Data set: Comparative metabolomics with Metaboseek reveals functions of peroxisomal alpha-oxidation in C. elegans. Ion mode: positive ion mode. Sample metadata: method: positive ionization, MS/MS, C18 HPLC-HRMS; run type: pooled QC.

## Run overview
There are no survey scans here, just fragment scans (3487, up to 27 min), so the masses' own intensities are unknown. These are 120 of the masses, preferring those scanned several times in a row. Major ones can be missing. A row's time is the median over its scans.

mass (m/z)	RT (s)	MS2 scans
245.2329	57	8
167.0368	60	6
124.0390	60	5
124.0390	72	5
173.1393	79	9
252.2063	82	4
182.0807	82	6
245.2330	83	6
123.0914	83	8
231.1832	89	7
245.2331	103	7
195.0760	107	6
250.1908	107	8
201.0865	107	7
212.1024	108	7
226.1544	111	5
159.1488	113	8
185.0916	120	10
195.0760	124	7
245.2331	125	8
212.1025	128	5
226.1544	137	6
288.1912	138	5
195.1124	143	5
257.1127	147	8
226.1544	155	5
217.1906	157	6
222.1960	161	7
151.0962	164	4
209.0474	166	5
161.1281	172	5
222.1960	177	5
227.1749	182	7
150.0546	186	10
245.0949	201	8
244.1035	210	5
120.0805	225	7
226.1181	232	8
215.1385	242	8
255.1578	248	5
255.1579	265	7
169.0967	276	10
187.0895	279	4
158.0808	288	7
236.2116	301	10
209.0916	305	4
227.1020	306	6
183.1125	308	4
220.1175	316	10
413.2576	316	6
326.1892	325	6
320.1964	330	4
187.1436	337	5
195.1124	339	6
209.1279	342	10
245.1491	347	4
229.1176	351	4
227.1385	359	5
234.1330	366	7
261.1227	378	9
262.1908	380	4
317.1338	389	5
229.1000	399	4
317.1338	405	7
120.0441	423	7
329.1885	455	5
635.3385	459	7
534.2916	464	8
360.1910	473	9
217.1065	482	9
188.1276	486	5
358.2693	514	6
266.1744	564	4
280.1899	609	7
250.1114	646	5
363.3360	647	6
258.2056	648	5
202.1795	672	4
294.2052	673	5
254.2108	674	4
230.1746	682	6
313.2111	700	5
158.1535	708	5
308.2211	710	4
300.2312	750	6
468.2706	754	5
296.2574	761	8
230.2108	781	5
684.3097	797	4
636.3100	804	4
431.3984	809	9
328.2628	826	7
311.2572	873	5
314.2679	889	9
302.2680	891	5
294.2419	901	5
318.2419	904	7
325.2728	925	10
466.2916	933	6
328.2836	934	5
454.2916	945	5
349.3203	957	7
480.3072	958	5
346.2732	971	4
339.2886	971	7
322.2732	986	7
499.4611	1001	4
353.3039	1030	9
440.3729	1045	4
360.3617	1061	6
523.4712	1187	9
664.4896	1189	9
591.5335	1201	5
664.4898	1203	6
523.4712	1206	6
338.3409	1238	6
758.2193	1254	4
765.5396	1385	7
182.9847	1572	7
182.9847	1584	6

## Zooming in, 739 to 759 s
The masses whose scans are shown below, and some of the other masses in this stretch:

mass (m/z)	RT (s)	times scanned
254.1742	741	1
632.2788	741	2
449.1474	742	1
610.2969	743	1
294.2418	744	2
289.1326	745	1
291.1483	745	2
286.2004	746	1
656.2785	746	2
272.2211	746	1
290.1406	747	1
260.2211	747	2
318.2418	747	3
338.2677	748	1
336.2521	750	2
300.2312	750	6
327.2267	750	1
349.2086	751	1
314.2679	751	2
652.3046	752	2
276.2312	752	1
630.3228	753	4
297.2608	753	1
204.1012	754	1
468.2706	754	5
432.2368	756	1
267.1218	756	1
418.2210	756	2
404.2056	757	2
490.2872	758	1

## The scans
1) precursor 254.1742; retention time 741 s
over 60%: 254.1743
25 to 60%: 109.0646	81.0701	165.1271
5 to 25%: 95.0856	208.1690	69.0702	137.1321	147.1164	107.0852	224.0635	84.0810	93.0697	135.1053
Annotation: Ion formula C14H24NO3+; adduct and structure open. Confidence 1.00.
Annotated peaks: m/z 69.0702 C5H9+ (C9H15NO3 lost); m/z 81.0701 C6H9+ (C8H15NO3 lost); m/z 84.0810 C5H10N+ (C9H14O3 lost); m/z 93.0697 C7H9+ (C7H15NO3 lost); m/z 95.0856 C7H11+ (C7H13NO3 lost); m/z 107.0852 C8H11+ (C6H13NO3 lost); m/z 109.0646 C7H9O+ (C7H15NO2 lost); m/z 137.1321 C10H17+ (C4H7NO3 lost); m/z 147.1164 C11H15+ (C3H9NO3 lost); m/z 165.1271 C11H17O+ (C3H7NO2 lost); m/z 208.1690 C13H22NO+ (CH2O2 lost); m/z 254.1743 precursor

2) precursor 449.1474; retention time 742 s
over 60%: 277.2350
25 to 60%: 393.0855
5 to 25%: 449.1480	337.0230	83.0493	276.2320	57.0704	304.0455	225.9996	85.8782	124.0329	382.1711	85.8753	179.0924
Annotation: Losses from the precursor: C4H8 to 393.0855. Fragments with one fitting formula: 83.0493 C5H7O+. Formula: undetermined. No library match.

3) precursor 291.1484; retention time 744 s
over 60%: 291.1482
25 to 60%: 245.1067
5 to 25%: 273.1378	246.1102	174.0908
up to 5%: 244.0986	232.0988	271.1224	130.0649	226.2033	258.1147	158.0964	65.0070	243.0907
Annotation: C19H19N2O+; most likely C19H18N2O as [M+H]+. No structure assigned. Confidence 0.92. Class: Indoles and derivatives.
Chance of each structure for C19H18N2O [M+H]+: 9% OCCCc1c(-c2c[nH]c3ccccc23)[nH]c2ccccc12 (in silico); 3% (7-ethyl-1H-indol-3-yl)-(1H-indol-3-yl)methanol, CCc1cccc2c(C(O)c3c[nH]c4ccccc34)c[nH]c12; 88% other
Annotated peaks: m/z 130.0649 C9H8N+ (C10H11NO lost); m/z 158.0964 C11H12N+ (C8H7NO lost); m/z 174.0908 C11H12NO+ (C8H7N lost); m/z 232.0988 C16H12N2+•; m/z 243.0907 C17H11N2+; m/z 244.0986 C17H12N2+•; m/z 245.1067 C17H13N2+ (C2H6O lost); m/z 273.1378 C19H17N2+ (H2O lost); m/z 291.1482 precursor

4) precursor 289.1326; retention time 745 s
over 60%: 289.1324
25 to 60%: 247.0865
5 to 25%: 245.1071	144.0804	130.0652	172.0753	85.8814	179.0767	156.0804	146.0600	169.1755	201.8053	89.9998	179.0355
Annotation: Best ion formula, uncertain: C19H17N2O+. Confidence 0.84.
Chance of each structure for C19H16N2O [M+H]+: 14% 1,1-bis(1H-indol-3-yl)propan-2-one, CC(=O)C(c1c[nH]c2ccccc12)c1c[nH]c2ccccc12; 6% Malassezione, O=C(Cc1c[nH]c2ccccc12)Cc1c[nH]c2ccccc12; 80% other
Annotated peaks: m/z 130.0652 C9H8N+ (C10H9NO lost); m/z 144.0804 C10H10N+ (C9H7NO lost); m/z 146.0600 C9H8NO+ (C10H9N lost); m/z 156.0804 C11H10N+ (C8H7NO lost); m/z 172.0753 C11H10NO+ (C8H7N lost); m/z 245.1071 C17H13N2+ (C2H4O lost); m/z 247.0865 C16H11N2O+ (C3H6 lost); m/z 289.1324 precursor

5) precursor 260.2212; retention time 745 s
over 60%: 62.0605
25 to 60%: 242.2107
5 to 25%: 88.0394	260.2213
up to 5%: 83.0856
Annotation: C14H30NO3+; most likely C14H29NO3 as [M+H]+. No structure assigned. Confidence 0.97. Class: Organonitrogen compounds.
Chance of each structure for C14H29NO3 [M+H]+: 6% O=C(CCCCCCCCCCCO)NCCO (in silico); 5% CCCCCCCCCC(O)CC(=O)NCCO (in silico); 89% other
Annotated peaks: m/z 62.0605 C2H8NO+ (C12H22O2 lost); m/z 83.0856 C6H11+ (C8H19NO3 lost); m/z 88.0394 C3H6NO2+ (C11H24O lost); m/z 242.2107 C14H28NO2+ (H2O lost); m/z 260.2213 precursor

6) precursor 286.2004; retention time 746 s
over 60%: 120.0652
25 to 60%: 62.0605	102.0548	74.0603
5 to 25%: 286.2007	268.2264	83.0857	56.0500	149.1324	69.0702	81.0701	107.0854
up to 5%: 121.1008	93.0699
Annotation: Ion formula C15H28NO4+; adduct and structure open. Confidence 0.99. Class: Carboxylic acids and derivatives.
Annotated peaks: m/z 56.0500 C3H6N+; m/z 62.0605 C2H8NO+; m/z 69.0702 C5H9+; m/z 74.0603 C3H8NO+; m/z 81.0701 C6H9+; m/z 83.0857 C6H11+; m/z 93.0699 C7H9+ (C8H19NO4 lost); m/z 102.0548 C4H8NO2+ (C11H20O2 lost); m/z 107.0854 C8H11+ (C7H17NO4 lost); m/z 120.0652 C4H10NO3+ (C11H18O lost); m/z 121.1008 C9H13+ (C6H15NO4 lost); m/z 149.1324 C11H17+ (C4H11NO4 lost); m/z 286.2007 precursor

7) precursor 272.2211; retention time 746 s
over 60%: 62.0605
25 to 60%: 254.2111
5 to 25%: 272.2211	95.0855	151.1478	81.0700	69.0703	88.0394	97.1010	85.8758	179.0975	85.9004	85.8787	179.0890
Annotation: C15H30NO3+; most likely C15H29NO3 as [M+H]+. No structure assigned. Confidence 0.91.
Annotated peaks: m/z 62.0605 C2H8NO+; m/z 69.0703 C5H9+; m/z 81.0700 C6H9+ (C9H21NO3 lost); m/z 88.0394 C3H6NO2+ (C12H24O lost); m/z 95.0855 C7H11+ (C8H19NO3 lost); m/z 97.1010 C7H13+ (C8H17NO3 lost); m/z 151.1478 C11H19+ (C4H11NO3 lost); m/z 254.2111 C15H28NO2+ (H2O lost); m/z 272.2211 precursor

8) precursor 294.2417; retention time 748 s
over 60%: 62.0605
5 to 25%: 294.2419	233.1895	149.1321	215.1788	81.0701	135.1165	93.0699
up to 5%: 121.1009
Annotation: NAE 16:3, C18H31NO2, [M+H]+; N-acylethanolamine by its class-specific fragments.
Annotated peaks: m/z 62.0605 C2H8NO+; m/z 81.0701 C6H9+; m/z 93.0699 C7H9+; m/z 121.1009 C9H13+ (C9H19NO2 lost); m/z 135.1165 C10H15+ (C8H17NO2 lost); m/z 149.1321 C11H17+ (C7H15NO2 lost); m/z 215.1788 C16H23+; m/z 233.1895 C16H25O+ (C2H7NO lost); m/z 294.2419 precursor

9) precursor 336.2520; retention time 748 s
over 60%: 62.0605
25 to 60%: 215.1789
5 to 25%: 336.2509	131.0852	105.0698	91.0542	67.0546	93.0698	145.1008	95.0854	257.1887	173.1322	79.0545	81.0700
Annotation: Ion formula C20H34NO3+; adduct and structure open. Confidence 0.99.
Annotated peaks: m/z 62.0605 C2H8NO+; m/z 67.0546 C5H7+; m/z 79.0545 C6H7+; m/z 81.0700 C6H9+; m/z 91.0542 C7H7+; m/z 93.0698 C7H9+; m/z 95.0854 C7H11+; m/z 105.0698 C8H9+; m/z 131.0852 C10H11+; m/z 145.1008 C11H13+ (C9H21NO3 lost); m/z 173.1322 C13H17+ (C7H17NO3 lost); m/z 215.1789 C16H23+ (C4H11NO3 lost); m/z 257.1887 C18H25O+; m/z 336.2509 precursor

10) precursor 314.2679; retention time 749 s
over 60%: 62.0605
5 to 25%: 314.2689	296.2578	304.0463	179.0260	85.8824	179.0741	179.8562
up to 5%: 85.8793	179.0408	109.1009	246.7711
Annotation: C18H36NO3+; most likely C18H35NO3 as [M+H]+. No structure assigned. Confidence 0.82.
Chance of each structure for C18H35NO3 [M+H]+: 4% CCCCCC(=O)CCCCCCCCCC(=O)NCCO (in silico); 4% N-(2-hydroxyethyl)-2-tridecan-2-yloxirane-2-carboxamide, CCCCCCCCCCCC(C)C1(C(=O)NCCO)CO1; 3% N-(2-hydroxyethyl)-2-tridecyloxirane-2-carboxamide, CCCCCCCCCCCCCC1(C(=O)NCCO)CO1; 89% other
Annotated peaks: m/z 62.0605 C2H8NO+; m/z 109.1009 C8H13+; m/z 296.2578 C18H34NO2+ (H2O lost); m/z 314.2689 precursor

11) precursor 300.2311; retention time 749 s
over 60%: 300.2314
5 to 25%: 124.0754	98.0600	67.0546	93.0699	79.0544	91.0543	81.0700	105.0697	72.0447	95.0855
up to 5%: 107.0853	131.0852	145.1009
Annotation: Ion formula C20H30NO+; adduct and structure open. Confidence 0.93.
Annotated peaks: m/z 67.0546 C5H7+; m/z 72.0447 C3H6NO+; m/z 79.0544 C6H7+; m/z 81.0700 C6H9+; m/z 91.0543 C7H7+; m/z 93.0699 C7H9+; m/z 95.0855 C7H11+; m/z 98.0600 C5H8NO+; m/z 105.0697 C8H9+ (C12H21NO lost); m/z 107.0853 C8H11+ (C12H19NO lost); m/z 124.0754 C7H10NO+ (C13H20 lost); m/z 131.0852 C10H11+ (C10H19NO lost); m/z 145.1009 C11H13+ (C9H17NO lost); m/z 300.2314 precursor

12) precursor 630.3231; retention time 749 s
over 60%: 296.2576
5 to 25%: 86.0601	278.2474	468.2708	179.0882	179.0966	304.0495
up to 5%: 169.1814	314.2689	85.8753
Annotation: Losses from the precursor: C6H10O5 to 468.2708. Fragments with one fitting formula: 86.0601 C4H8NO+. Formula: undetermined. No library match.

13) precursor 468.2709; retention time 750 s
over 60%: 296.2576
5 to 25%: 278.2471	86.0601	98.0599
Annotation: Ranked ion formulas (unconfirmed): C21H43NO8P+ 0.73. Top candidate: [M+H]+ of C21H42NO8P. Assuming C21H43NO8P+: assigned ions: 296.2576 C18H34NO2+, 278.2471 C18H32NO+, 98.0599 C5H8NO+, 86.0601 C4H8NO+. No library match.

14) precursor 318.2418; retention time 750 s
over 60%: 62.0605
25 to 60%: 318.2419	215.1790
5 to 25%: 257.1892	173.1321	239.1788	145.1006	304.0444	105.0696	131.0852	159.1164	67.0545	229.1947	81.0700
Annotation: NAE 18:5, C20H31NO2, [M+H]+; N-acylethanolamine by its class-specific fragments.
Annotated peaks: m/z 62.0605 C2H8NO+; m/z 67.0545 C5H7+; m/z 81.0700 C6H9+; m/z 105.0696 C8H9+; m/z 131.0852 C10H11+ (C10H21NO2 lost); m/z 145.1006 C11H13+ (C9H19NO2 lost); m/z 159.1164 C12H15+ (C8H17NO2 lost); m/z 173.1321 C13H17+ (C7H15NO2 lost); m/z 215.1790 C16H23+ (C4H9NO2 lost); m/z 229.1947 C17H25+ (C3H7NO2 lost); m/z 239.1788 C18H23+; m/z 257.1892 C18H25O+ (C2H7NO lost); m/z 318.2419 precursor

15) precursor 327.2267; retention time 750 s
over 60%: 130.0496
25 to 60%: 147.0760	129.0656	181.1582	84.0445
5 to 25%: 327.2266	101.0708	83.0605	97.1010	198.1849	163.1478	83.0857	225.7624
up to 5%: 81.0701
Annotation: Ion formula C17H31N2O4+; adduct and structure open. Confidence 1.00. Class: Carboxylic acids and derivatives.
Annotated peaks: m/z 81.0701 C6H9+; m/z 83.0605 C4H7N2+; m/z 83.0857 C6H11+; m/z 84.0445 C4H6NO+; m/z 97.1010 C7H13+; m/z 101.0708 C4H9N2O+; m/z 129.0656 C5H9N2O2+ (C12H22O2 lost); m/z 130.0496 C5H8NO3+ (C12H23NO lost); m/z 147.0760 C5H11N2O3+ (C12H20O lost); m/z 163.1478 C12H19+ (C5H12N2O4 lost); m/z 181.1582 C12H21O+ (C5H10N2O3 lost); m/z 198.1849 C12H24NO+ (C5H7NO3 lost); m/z 327.2266 precursor

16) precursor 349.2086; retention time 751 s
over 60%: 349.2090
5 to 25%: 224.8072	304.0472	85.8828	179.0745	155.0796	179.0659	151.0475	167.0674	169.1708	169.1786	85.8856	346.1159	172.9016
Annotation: Ion formula C17H30N2NaO4+; adduct and structure open. Another ion of the same compound would help confirm this.

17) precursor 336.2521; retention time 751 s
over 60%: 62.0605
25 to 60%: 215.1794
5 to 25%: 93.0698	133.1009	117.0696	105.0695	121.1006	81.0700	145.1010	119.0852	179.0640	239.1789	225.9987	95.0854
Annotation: C20H34NO3+; most likely C20H33NO3 as [M+H]+. No structure assigned. Confidence 0.72.
Annotated peaks: m/z 62.0605 C2H8NO+; m/z 81.0700 C6H9+; m/z 93.0698 C7H9+; m/z 95.0854 C7H11+; m/z 105.0695 C8H9+; m/z 117.0696 C9H9+; m/z 119.0852 C9H11+; m/z 121.1006 C9H13+; m/z 133.1009 C10H13+; m/z 145.1010 C11H13+ (C9H21NO3 lost); m/z 215.1794 C16H23+ (C4H11NO3 lost); m/z 239.1789 C18H23+

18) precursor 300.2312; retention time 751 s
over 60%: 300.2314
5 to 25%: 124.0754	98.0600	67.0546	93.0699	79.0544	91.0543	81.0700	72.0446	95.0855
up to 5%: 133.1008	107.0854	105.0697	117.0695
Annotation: Comes out with scan 14, and together they fit one molecule, C20H31NO2, as [M+H]+ there and [M+H-H2O]+ here. So this ion is probably C20H30NO+.
Annotated peaks: m/z 67.0546 C5H7+; m/z 72.0446 C3H6NO+; m/z 79.0544 C6H7+; m/z 81.0700 C6H9+; m/z 91.0543 C7H7+; m/z 93.0699 C7H9+; m/z 95.0855 C7H11+; m/z 98.0600 C5H8NO+; m/z 105.0697 C8H9+ (C12H21NO lost); m/z 107.0854 C8H11+ (C12H19NO lost); m/z 117.0695 C9H9+ (C11H21NO lost); m/z 124.0754 C7H10NO+ (C13H20 lost); m/z 133.1008 C10H13+ (C10H17NO lost); m/z 300.2314 precursor

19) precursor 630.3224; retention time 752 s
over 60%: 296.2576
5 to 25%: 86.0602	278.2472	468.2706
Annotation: Fragments with one fitting formula: 86.0602 C4H8NO+. Ranked ion formulas (unconfirmed): C27H53NO13P+ 0.21; C32H49NNaO10+ 0.09. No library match.

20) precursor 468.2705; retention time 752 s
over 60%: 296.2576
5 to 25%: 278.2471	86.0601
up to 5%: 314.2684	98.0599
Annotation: Ranked ion formulas (unconfirmed): C21H43NO8P+ 0.54. Top candidate: [M+H]+ of C21H42NO8P. Assuming C21H43NO8P+: assigned product ions: 314.2684 C18H36NO3+, 296.2576 C18H34NO2+, 278.2471 C18H32NO+, 98.0599 C5H8NO+, 86.0601 C4H8NO+. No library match.

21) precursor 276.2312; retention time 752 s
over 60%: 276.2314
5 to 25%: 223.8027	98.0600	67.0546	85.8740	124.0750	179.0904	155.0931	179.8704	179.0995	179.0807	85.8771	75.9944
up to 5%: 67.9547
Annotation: Ion formula C18H30NO+; adduct and structure open. Another ion of the same compound would help confirm this.

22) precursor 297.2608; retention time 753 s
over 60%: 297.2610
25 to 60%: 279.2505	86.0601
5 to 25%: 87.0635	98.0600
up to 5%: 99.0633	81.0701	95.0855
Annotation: Ion formula C18H34NO2+; adduct and structure open. The selected precursor is its M+1 isotope peak.

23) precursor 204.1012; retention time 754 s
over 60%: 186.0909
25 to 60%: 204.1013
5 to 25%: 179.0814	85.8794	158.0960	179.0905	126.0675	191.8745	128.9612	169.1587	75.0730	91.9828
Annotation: C12H14NO2+; most likely C12H13NO2 as [M+H]+. No structure assigned. Confidence 0.96.
Chance of each structure for C12H13NO2 [M+H]+: 35% Indole-3-butyric acid, O=C(O)CCCc1c[nH]c2ccccc12; 65% other
Annotated peaks: m/z 158.0960 C11H12N+ (CH2O2 lost); m/z 186.0909 C12H12NO+ (H2O lost); m/z 204.1013 precursor

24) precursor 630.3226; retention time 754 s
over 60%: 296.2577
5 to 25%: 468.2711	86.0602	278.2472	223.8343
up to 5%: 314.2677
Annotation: Losses from the precursor: C6H10O5 to 468.2711. Fragments with one fitting formula: 86.0602 C4H8NO+. Formula: undetermined. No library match.

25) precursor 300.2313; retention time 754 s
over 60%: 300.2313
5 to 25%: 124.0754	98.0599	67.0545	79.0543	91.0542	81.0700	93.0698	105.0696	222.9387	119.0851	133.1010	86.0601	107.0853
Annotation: Comes out with scan 14, and together they fit one molecule, C20H31NO2, as [M+H]+ there and [M+H-H2O]+ here. That would make the ion C20H30NO+.
Annotated peaks: m/z 67.0545 C5H7+; m/z 79.0543 C6H7+; m/z 81.0700 C6H9+; m/z 86.0601 C4H8NO+; m/z 91.0542 C7H7+; m/z 93.0698 C7H9+; m/z 98.0599 C5H8NO+; m/z 105.0696 C8H9+ (C12H21NO lost); m/z 107.0853 C8H11+ (C12H19NO lost); m/z 119.0851 C9H11+ (C11H19NO lost); m/z 124.0754 C7H10NO+ (C13H20 lost); m/z 133.1010 C10H13+ (C10H17NO lost); m/z 300.2313 precursor

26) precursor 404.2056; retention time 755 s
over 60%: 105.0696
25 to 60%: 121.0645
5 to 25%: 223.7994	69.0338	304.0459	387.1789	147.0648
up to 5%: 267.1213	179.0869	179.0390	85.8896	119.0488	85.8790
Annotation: C22H30NO6+; most likely C22H26O6 as [M+NH4]+. No structure assigned. Confidence 0.91.
Chance of each structure for C22H26O6 [M+NH4]+: 47% Cc1ccc(C2OC3COC(c4ccc(C)cc4)OC3C(C(O)CO)O2)cc1; 9% Cc1ccc(C2OCC(C(O)C(O)C3COC(c4ccc(C)cc4)O3)O2)cc1; 4% Cc1ccccc1C1OC2COC(c3ccccc3C)OC2C(C(O)CO)O1; 3% Cc1ccc(C2OCC(C3OC(c4ccc(C)cc4)OC3C(O)CO)O2)cc1; 37% other
Annotated peaks: m/z 69.0338 C4H5O+; m/z 105.0696 C8H9+; m/z 119.0488 C8H7O+; m/z 121.0645 C8H9O+; m/z 147.0648 C6H11O4+; m/z 267.1213 C14H19O5+ (C8H11NO lost); m/z 387.1789 C22H27O6+ (NH3 lost)

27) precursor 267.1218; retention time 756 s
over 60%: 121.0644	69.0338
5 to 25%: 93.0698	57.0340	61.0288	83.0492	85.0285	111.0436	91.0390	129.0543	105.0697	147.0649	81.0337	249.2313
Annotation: Ion formula C14H19O5+; adduct and structure open. Confidence 1.00.
Chance of each structure for C14H20O6 [M+H-H2O]+: 6% Cc1ccc(C2OC(CO)C(O)C(C(O)CO)O2)cc1; 6% Cc1ccc(C2OCC(O)C(C(O)C(O)CO)O2)cc1; 88% other
Annotated peaks: m/z 57.0340 C3H5O+; m/z 61.0288 C2H5O2+; m/z 69.0338 C4H5O+ (C10H14O4 lost); m/z 81.0337 C5H5O+ (C9H14O4 lost); m/z 83.0492 C5H7O+ (C9H12O4 lost); m/z 85.0285 C4H5O2+ (C10H14O3 lost); m/z 91.0390 C3H7O3+ (C11H12O2 lost); m/z 93.0698 C7H9+ (C7H10O5 lost); m/z 105.0697 C8H9+ (C6H10O5 lost); m/z 111.0436 C6H7O2+ (C8H12O3 lost); m/z 121.0644 C8H9O+ (C6H10O4 lost); m/z 129.0543 C6H9O3+ (C8H10O2 lost); m/z 147.0649 C6H11O4+ (C8H8O lost)

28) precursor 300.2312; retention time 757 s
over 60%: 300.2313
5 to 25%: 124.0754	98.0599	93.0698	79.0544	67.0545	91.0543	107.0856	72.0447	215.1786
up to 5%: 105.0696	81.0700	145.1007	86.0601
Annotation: Elutes with scan 14, and the two masses fit one molecule, C20H31NO2, as [M+H]+ there and [M+H-H2O]+ here. The ion is then C20H30NO+.
Annotated peaks: m/z 67.0545 C5H7+; m/z 72.0447 C3H6NO+; m/z 79.0544 C6H7+; m/z 81.0700 C6H9+; m/z 86.0601 C4H8NO+; m/z 91.0543 C7H7+; m/z 93.0698 C7H9+; m/z 98.0599 C5H8NO+; m/z 105.0696 C8H9+ (C12H21NO lost); m/z 107.0856 C8H11+ (C12H19NO lost); m/z 124.0754 C7H10NO+ (C13H20 lost); m/z 145.1007 C11H13+ (C9H17NO lost); m/z 215.1786 C16H23+ (C4H7NO lost); m/z 300.2313 precursor

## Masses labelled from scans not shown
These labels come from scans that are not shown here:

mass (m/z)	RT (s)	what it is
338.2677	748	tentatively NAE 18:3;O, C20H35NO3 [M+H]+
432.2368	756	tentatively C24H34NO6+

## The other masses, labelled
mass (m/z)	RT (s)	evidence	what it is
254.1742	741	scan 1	C14H24NO3+
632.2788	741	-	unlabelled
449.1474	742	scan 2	unlabelled
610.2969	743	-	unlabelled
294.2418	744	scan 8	NAE 16:3, C18H31NO2 [M+H]+
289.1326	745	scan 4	tentatively C19H17N2O+
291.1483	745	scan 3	probably C19H18N2O [M+H]+
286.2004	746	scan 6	C15H28NO4+
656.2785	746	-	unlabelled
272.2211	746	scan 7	probably C15H29NO3 [M+H]+
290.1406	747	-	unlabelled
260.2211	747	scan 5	probably C14H29NO3 [M+H]+
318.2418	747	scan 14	NAE 18:5, C20H31NO2 [M+H]+
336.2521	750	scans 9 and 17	probably C20H33NO3 [M+H]+
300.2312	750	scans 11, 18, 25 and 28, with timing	probably [M+H-H2O]+ of the molecule that gives 318.2418 (NAE 18:5)
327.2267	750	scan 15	C17H31N2O4+
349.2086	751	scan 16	probably C17H30N2NaO4+
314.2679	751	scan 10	probably C18H35NO3 [M+H]+
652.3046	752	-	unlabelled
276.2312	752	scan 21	probably C18H30NO+
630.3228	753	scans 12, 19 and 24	unlabelled
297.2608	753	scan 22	perhaps an isotope peak of C18H34NO2+
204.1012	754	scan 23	probably C12H13NO2 [M+H]+
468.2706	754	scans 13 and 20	unlabelled
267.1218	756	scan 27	C14H19O5+
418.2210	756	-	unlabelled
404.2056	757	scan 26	probably C22H26O6 [M+NH4]+
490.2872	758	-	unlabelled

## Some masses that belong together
- At 747 s, 2 masses probably come from one molecule, NAE 18:5 (C20H31NO2): 318.2418 [M+H]+ and 300.2312 [M+H-H2O]+.